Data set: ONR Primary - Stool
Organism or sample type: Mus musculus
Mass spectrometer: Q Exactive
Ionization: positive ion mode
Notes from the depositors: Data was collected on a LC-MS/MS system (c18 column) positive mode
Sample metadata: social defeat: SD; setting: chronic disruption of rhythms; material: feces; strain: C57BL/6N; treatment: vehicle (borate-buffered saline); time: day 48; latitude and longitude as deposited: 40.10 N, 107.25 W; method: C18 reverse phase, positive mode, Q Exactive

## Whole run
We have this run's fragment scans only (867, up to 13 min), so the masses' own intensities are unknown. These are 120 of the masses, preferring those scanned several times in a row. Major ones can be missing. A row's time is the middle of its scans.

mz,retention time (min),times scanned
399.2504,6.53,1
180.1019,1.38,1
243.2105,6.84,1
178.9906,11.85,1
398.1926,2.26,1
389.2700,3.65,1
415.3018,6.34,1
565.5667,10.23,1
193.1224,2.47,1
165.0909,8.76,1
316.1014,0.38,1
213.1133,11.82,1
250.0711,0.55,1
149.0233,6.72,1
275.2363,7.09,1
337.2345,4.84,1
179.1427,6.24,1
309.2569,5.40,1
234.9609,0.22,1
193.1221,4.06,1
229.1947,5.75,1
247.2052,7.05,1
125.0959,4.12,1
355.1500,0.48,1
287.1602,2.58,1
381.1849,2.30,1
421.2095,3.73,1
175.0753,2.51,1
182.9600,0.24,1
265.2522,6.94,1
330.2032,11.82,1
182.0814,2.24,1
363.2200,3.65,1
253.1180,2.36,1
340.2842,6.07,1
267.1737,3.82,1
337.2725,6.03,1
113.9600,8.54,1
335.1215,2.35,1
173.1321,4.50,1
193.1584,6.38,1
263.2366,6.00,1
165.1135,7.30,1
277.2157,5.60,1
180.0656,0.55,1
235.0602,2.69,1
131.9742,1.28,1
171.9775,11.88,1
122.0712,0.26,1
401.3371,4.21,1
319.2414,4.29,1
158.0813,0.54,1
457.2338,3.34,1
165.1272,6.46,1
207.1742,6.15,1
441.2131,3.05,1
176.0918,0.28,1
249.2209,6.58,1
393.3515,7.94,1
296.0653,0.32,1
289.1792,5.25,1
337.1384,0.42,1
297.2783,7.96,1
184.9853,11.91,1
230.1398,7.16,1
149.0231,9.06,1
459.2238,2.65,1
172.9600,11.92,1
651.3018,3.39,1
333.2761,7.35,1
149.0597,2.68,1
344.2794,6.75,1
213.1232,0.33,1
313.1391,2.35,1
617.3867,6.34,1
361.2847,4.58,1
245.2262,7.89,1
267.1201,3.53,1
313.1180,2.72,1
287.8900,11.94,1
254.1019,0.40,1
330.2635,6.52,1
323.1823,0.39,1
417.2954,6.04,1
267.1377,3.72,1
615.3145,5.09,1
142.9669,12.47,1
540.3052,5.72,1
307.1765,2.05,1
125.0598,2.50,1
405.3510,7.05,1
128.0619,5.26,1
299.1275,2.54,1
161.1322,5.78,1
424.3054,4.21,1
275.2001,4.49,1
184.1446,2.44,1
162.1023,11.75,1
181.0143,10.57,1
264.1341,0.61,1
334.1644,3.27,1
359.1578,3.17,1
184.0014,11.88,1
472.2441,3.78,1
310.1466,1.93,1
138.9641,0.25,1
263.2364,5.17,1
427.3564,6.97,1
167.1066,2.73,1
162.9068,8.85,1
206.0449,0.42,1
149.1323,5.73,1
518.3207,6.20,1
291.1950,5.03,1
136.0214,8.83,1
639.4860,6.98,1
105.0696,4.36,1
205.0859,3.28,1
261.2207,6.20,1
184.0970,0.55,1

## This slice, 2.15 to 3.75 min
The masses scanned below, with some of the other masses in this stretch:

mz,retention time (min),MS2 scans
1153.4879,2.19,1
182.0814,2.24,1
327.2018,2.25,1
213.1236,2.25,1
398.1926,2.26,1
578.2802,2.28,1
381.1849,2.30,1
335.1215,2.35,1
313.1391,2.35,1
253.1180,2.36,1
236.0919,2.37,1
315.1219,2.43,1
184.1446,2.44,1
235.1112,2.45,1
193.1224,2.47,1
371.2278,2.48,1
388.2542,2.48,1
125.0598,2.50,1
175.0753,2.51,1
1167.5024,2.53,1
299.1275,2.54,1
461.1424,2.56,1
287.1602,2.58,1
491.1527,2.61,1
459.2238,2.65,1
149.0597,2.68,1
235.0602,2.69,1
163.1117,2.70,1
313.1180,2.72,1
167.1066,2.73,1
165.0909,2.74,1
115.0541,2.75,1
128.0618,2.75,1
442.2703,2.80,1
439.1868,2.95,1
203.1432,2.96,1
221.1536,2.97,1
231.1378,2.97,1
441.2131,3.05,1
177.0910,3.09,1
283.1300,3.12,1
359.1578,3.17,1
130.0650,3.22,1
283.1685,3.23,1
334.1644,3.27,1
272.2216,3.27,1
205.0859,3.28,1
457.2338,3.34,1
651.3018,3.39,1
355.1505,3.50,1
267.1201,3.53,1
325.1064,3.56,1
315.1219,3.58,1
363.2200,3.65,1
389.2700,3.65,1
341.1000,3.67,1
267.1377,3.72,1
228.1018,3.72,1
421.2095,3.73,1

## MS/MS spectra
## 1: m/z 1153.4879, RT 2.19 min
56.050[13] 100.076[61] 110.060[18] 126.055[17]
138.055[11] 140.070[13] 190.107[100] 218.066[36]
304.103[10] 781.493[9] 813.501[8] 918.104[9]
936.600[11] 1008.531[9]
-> By mass alone: 138.055 C7H8NO2+, 126.055 C6H8NO2+, 110.060 C6H8NO+, 100.076 C5H10NO+, 56.050 C3H6N+. No formula scored well. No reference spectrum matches.

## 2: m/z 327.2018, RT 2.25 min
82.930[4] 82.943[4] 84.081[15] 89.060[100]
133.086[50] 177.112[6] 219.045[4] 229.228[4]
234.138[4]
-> By mass alone: 133.086 C6H13O3+, 89.060 C4H9O2+, 84.081 C5H10N+. Candidate ion formulas, none certain: C15H27N4O4+ 0.31. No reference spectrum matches.

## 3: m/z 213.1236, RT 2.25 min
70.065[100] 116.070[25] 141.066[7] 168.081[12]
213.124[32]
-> [M+H]+ of C10H16N2O3; a weak lead is Pro-Pro, O=C(O)C1CCCN1C(=O)C1CCCN1 or something close to it. Estimated probability 0.60. Likely class: Carboxylic acids and derivatives.
Peak formulas, by exact mass: m/z 213.124 precursor | m/z 141.066 C6H9N2O2+ loss of C4H8O | m/z 116.070 C5H10NO2+ loss of C5H7NO | m/z 70.065 C4H8N+ loss of C6H9NO3

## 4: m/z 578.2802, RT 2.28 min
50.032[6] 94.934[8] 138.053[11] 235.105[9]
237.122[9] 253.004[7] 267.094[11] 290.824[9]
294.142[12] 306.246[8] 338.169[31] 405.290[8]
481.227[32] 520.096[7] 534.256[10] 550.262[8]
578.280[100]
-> Likely formula C25H41N5O9 ([M+Na]+, ion C25H41N5NaO9+). This scan alone may not settle the call. Estimated probability 0.87.
Peak formulas, by exact mass: m/z 578.280 precursor | m/z 550.262 C24H39N4NaO9+• | m/z 481.227 C20H34N4NaO8+ loss of C5H7NO | m/z 338.169 C14H25N3NaO5+ | m/z 267.094 C7H15N4O7+ | m/z 237.122 C10H18N2NaO3+ | m/z 235.105 C10H16N2NaO3+ | m/z 138.053 C5H9NNaO2+

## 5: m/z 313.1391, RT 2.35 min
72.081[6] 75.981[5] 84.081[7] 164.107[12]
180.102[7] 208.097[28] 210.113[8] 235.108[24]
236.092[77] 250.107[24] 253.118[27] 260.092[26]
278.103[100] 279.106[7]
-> Ion formula C14H21N2O6+; adduct and structure open. Estimated probability 0.99. Likely class: Carboxylic acids and derivatives.
Peak formulas, by exact mass: m/z 278.103 C14H16NO5+ loss of H2O + NH3 | m/z 260.092 C14H14NO4+ loss of 2 H2O + NH3 | m/z 253.118 C12H17N2O4+ loss of C2H4O2 | m/z 250.107 C13H16NO4+ loss of CH5NO2 | m/z 236.092 C12H14NO4+ loss of C2H7NO2 | m/z 235.108 C12H15N2O3+ loss of C2H6O3 | m/z 210.113 C11H16NO3+ loss of C3H5NO3 | m/z 208.097 C11H14NO3+ loss of C3H7NO3 | m/z 180.102 C10H14NO2+ loss of C4H7NO4 | m/z 164.107 C10H14NO+ loss of C4H7NO5 | m/z 84.081 C5H10N+ | m/z 72.081 C4H10N+

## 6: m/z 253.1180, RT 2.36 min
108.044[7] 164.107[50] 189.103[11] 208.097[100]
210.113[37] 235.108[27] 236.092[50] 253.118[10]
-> Ion formula C12H17N2O4+; adduct and structure open. Estimated probability 0.99.
Peak formulas, by exact mass: m/z 253.118 precursor | m/z 236.092 C12H14NO4+ loss of NH3 | m/z 235.108 C12H15N2O3+ loss of H2O | m/z 210.113 C11H16NO3+ loss of HNCO | m/z 208.097 C11H14NO3+ loss of CH3NO | m/z 189.103 C11H13N2O+ loss of CH2O2 + H2O | m/z 164.107 C10H14NO+ loss of C2H3NO3 | m/z 108.044 C6H6NO+ loss of C6H11NO3

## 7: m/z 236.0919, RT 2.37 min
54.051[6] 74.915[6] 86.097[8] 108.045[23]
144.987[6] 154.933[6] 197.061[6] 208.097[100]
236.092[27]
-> Likely formula C12H13NO4 ([M+H]+, ion C12H14NO4+). Estimated probability 0.79.
Peak formulas, by exact mass: m/z 236.092 precursor | m/z 208.097 C11H14NO3+ loss of CO | m/z 108.045 C6H6NO+ loss of C6H8O3

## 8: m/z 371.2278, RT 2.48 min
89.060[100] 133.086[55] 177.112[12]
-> Best structure, with high confidence: Octaethylene glycol, OCCOCCOCCOCCOCCOCCOCCOCCO (C16H34O9, [M+H]+). Estimated probability 0.91. Likely class: Organooxygen compounds.
Structure candidates for C16H34O9 [M+H]+, most likely first: Octaethylene glycol, OCCOCCOCCOCCOCCOCCOCCOCCO: 0.91 | not listed: 0.09
Peak formulas, by exact mass: m/z 177.112 C8H17O4+ loss of C8H18O5 | m/z 133.086 C6H13O3+ | m/z 89.060 C4H9O2+

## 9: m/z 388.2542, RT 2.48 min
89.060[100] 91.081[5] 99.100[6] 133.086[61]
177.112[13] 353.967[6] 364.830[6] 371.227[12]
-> Appears at about the same time as scan 8, and together they fit one molecule, C16H34O9, as [M+H]+ there and [M+NH4]+ here. [M+NH4]+ of C16H34O9, probably Octaethylene glycol, OCCOCCOCCOCCOCCOCCOCCOCCO. Estimated probability 0.90. Likely class: Organooxygen compounds.
Structure candidates for C16H34O9 [M+NH4]+, most likely first: Octaethylene glycol, OCCOCCOCCOCCOCCOCCOCCOCCO: 0.90 | not listed: 0.10
Peak formulas, by exact mass: m/z 371.227 C16H35O9+ loss of NH3 | m/z 177.112 C8H17O4+ | m/z 133.086 C6H13O3+ | m/z 89.060 C4H9O2+

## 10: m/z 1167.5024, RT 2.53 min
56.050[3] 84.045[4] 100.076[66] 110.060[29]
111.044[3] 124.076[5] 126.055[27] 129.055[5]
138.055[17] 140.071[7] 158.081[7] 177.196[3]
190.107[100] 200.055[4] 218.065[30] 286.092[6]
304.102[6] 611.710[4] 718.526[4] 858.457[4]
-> By mass alone: 158.081 C7H12NO3+, 140.071 C7H10NO2+, 138.055 C7H8NO2+, 126.055 C6H8NO2+, 124.076 C7H10NO+, 110.060 C6H8NO+, 100.076 C5H10NO+. No formula scored well. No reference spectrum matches.

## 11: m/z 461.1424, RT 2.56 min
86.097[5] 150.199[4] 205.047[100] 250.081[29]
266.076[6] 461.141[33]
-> By mass alone: 86.097 C5H12N+. Candidate ion formulas, none certain: C17H26N4O9P+ 0.10. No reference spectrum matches.

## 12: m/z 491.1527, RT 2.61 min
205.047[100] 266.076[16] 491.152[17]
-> Likely formula C22H28O11 ([M+Na]+, ion C22H28NaO11+). This scan alone may not settle the call. Estimated probability 0.89.
Structure candidates for C22H28O11 [M+Na]+, most likely first: COc1cc(C(=O)C(CO)Oc2c(OC)cc(C(O)C(O)CO)cc2OC)cc(OC)c1O (in silico): 0.16 | not listed: 0.84
Peak formulas, by exact mass: m/z 491.152 precursor | m/z 266.076 C11H15NaO6+• | m/z 205.047 C9H10NaO4+

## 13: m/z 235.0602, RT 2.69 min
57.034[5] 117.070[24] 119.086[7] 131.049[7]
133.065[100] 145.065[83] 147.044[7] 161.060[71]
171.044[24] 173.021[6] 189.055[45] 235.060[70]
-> Likely formula C12H10O5 ([M+H]+, ion C12H11O5+). Estimated probability 0.84.
Peak formulas, by exact mass: m/z 235.060 precursor | m/z 189.055 C11H9O3+ loss of CH2O2 | m/z 171.044 C11H7O2+ loss of CH2O2 + H2O | m/z 161.060 C10H9O2+ loss of C2H2O3 | m/z 147.044 C9H7O2+ loss of C3H4O3 | m/z 145.065 C10H9O+ loss of C2H2O4 | m/z 133.065 C9H9O+ loss of C3H2O4 | m/z 131.049 C9H7O+ loss of C3H4O4 | m/z 119.086 C9H11+ loss of C3O5 | m/z 117.070 C9H9+ loss of C3H2O5 | m/z 57.034 C3H5O+ loss of C9H6O4

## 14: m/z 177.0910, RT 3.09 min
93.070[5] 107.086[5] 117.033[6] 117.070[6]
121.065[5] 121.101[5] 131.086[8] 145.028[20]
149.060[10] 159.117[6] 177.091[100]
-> Ion formula C11H13O2+; adduct and structure open. Estimated probability 1.00.
Structure candidates for C11H14O3 [M+H-H2O]+, most likely first: Methoxyeugenol, C=CCc1cc(OC)c(O)c(OC)c1: 0.11 | not listed: 0.89
Peak formulas, by exact mass: m/z 177.091 precursor | m/z 149.060 C9H9O2+ loss of C2H4 | m/z 131.086 C10H11+ loss of CH2O2 | m/z 121.101 C9H13+ loss of C2O2 | m/z 121.065 C8H9O+ loss of C3H4O | m/z 117.070 C9H9+ loss of C2H4O2 | m/z 117.033 C8H5O+ loss of C3H8O | m/z 107.086 C8H11+ loss of C3H2O2 | m/z 93.070 C7H9+ loss of C4H4O2

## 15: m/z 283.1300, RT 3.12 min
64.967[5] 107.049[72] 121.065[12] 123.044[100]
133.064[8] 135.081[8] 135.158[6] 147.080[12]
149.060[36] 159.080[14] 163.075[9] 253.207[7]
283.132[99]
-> Likely formula C18H18O3 ([M+H]+, ion C18H19O3+). Estimated probability 0.74.
Structure candidates for C18H18O3 [M+H]+, most likely first: Oc1ccc(C2Oc3ccc(O)cc3C3CCCC32)cc1: 0.16 | not listed: 0.84
Peak formulas, by exact mass: m/z 283.132 precursor | m/z 163.075 C10H11O2+ loss of C8H8O | m/z 159.080 C11H11O+ loss of C7H8O2 | m/z 149.060 C9H9O2+ loss of C9H10O | m/z 147.080 C10H11O+ loss of C8H8O2 | m/z 135.081 C9H11O+ loss of C9H8O2 | m/z 133.064 C9H9O+ loss of C9H10O2 | m/z 123.044 C7H7O2+ loss of C11H12O | m/z 121.065 C8H9O+ loss of C10H10O2 | m/z 107.049 C7H7O+ loss of C11H12O2

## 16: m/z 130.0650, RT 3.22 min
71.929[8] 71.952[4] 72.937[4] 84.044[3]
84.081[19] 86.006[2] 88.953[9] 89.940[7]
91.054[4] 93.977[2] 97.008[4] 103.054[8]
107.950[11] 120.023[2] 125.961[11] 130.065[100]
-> Tentative composition C9H8N+. May be an in-source fragment.

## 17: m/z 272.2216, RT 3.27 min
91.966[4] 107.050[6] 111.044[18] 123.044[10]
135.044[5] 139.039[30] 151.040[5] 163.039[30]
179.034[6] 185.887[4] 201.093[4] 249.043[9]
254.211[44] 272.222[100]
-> Tentative composition C15H30NO3+.

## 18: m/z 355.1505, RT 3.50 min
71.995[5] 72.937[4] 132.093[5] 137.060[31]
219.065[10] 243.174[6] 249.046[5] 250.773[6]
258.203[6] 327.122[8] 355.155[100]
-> Candidate ion formulas, none certain: C19H24NaO5+ 0.09. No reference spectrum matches.

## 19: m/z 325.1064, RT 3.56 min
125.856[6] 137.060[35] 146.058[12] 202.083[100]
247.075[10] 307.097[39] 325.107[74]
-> Tentative composition C19H17O5+.

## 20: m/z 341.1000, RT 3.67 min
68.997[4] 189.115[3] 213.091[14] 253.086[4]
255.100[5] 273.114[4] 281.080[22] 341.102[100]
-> Losses from the precursor: C2H4O2 to 281.080, C3H2O3 to 255.100. No formula scored well. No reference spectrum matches.

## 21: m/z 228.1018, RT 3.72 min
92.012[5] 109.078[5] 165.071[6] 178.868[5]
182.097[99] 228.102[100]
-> Likely formula C14H13NO2 ([M+H]+, ion C14H14NO2+). Estimated probability 0.90.
Peak formulas, by exact mass: m/z 228.102 precursor | m/z 182.097 C13H12N+ loss of CH2O2 | m/z 165.071 C13H9+ loss of CH5NO2

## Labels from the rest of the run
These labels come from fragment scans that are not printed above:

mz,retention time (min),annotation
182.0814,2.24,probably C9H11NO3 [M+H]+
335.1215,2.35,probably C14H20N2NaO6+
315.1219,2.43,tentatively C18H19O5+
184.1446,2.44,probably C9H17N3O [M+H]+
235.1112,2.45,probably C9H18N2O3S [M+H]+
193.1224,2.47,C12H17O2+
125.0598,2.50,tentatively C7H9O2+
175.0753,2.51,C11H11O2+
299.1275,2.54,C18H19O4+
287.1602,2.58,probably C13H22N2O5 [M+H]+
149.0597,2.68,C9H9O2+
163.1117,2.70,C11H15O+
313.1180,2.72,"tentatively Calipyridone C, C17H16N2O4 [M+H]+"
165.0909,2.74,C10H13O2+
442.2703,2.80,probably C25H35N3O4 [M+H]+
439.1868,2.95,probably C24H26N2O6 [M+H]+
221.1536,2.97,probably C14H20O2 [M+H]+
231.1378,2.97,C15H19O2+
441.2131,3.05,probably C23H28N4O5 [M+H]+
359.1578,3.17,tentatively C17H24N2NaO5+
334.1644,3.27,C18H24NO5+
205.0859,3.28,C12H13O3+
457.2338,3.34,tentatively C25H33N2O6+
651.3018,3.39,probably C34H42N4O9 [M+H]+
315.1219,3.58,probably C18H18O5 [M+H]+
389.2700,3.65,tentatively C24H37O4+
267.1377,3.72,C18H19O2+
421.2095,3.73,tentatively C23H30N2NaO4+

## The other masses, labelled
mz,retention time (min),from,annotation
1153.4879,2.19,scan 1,not assigned
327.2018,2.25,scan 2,not assigned
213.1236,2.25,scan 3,"tentatively Pro-Pro or an isomer, C10H16N2O3 [M+H]+"
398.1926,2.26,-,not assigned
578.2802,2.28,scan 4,probably C25H41N5O9 [M+Na]+
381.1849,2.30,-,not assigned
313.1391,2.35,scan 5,C14H21N2O6+
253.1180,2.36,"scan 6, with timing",probably [M+NH4]+ of the molecule that gives 236.0919 (C12H13NO4)
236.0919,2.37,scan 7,probably C12H13NO4 [M+H]+
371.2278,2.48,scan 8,"Octaethylene glycol, C16H34O9 [M+H]+, usually a lab contaminant"
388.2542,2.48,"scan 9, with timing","probably [M+NH4]+ of the molecule that gives 371.2278 (Octaethylene glycol), usually a lab contaminant"
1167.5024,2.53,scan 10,not assigned
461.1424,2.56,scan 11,not assigned
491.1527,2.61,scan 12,probably C22H28O11 [M+Na]+
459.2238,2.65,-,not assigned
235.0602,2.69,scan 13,probably C12H10O5 [M+H]+
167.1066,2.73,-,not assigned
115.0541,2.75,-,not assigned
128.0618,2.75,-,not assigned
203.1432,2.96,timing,probably [M+H-H2O]+ of the molecule that gives 221.1536 (C14H20O2)
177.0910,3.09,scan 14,C11H13O2+
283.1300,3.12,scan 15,probably C18H18O3 [M+H]+
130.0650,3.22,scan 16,tentatively C9H8N+
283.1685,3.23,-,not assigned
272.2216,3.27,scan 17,tentatively C15H30NO3+
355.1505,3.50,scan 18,not assigned
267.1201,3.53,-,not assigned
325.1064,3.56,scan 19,tentatively C19H17O5+
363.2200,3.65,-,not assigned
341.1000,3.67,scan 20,not assigned
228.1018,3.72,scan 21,probably C14H13NO2 [M+H]+

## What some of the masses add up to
- At 2.37 min, 2 masses probably come from one molecule, C12H13NO4: 236.0919 [M+H]+ and 253.1180 [M+NH4]+.
- At 2.48 min, 2 masses probably come from one molecule, Octaethylene glycol (C16H34O9), usually a lab contaminant: 371.2278 [M+H]+ and 388.2542 [M+NH4]+.
- At 2.97 min, 2 masses probably come from one molecule, C14H20O2: 221.1536 [M+H]+ and 203.1432 [M+H-H2O]+.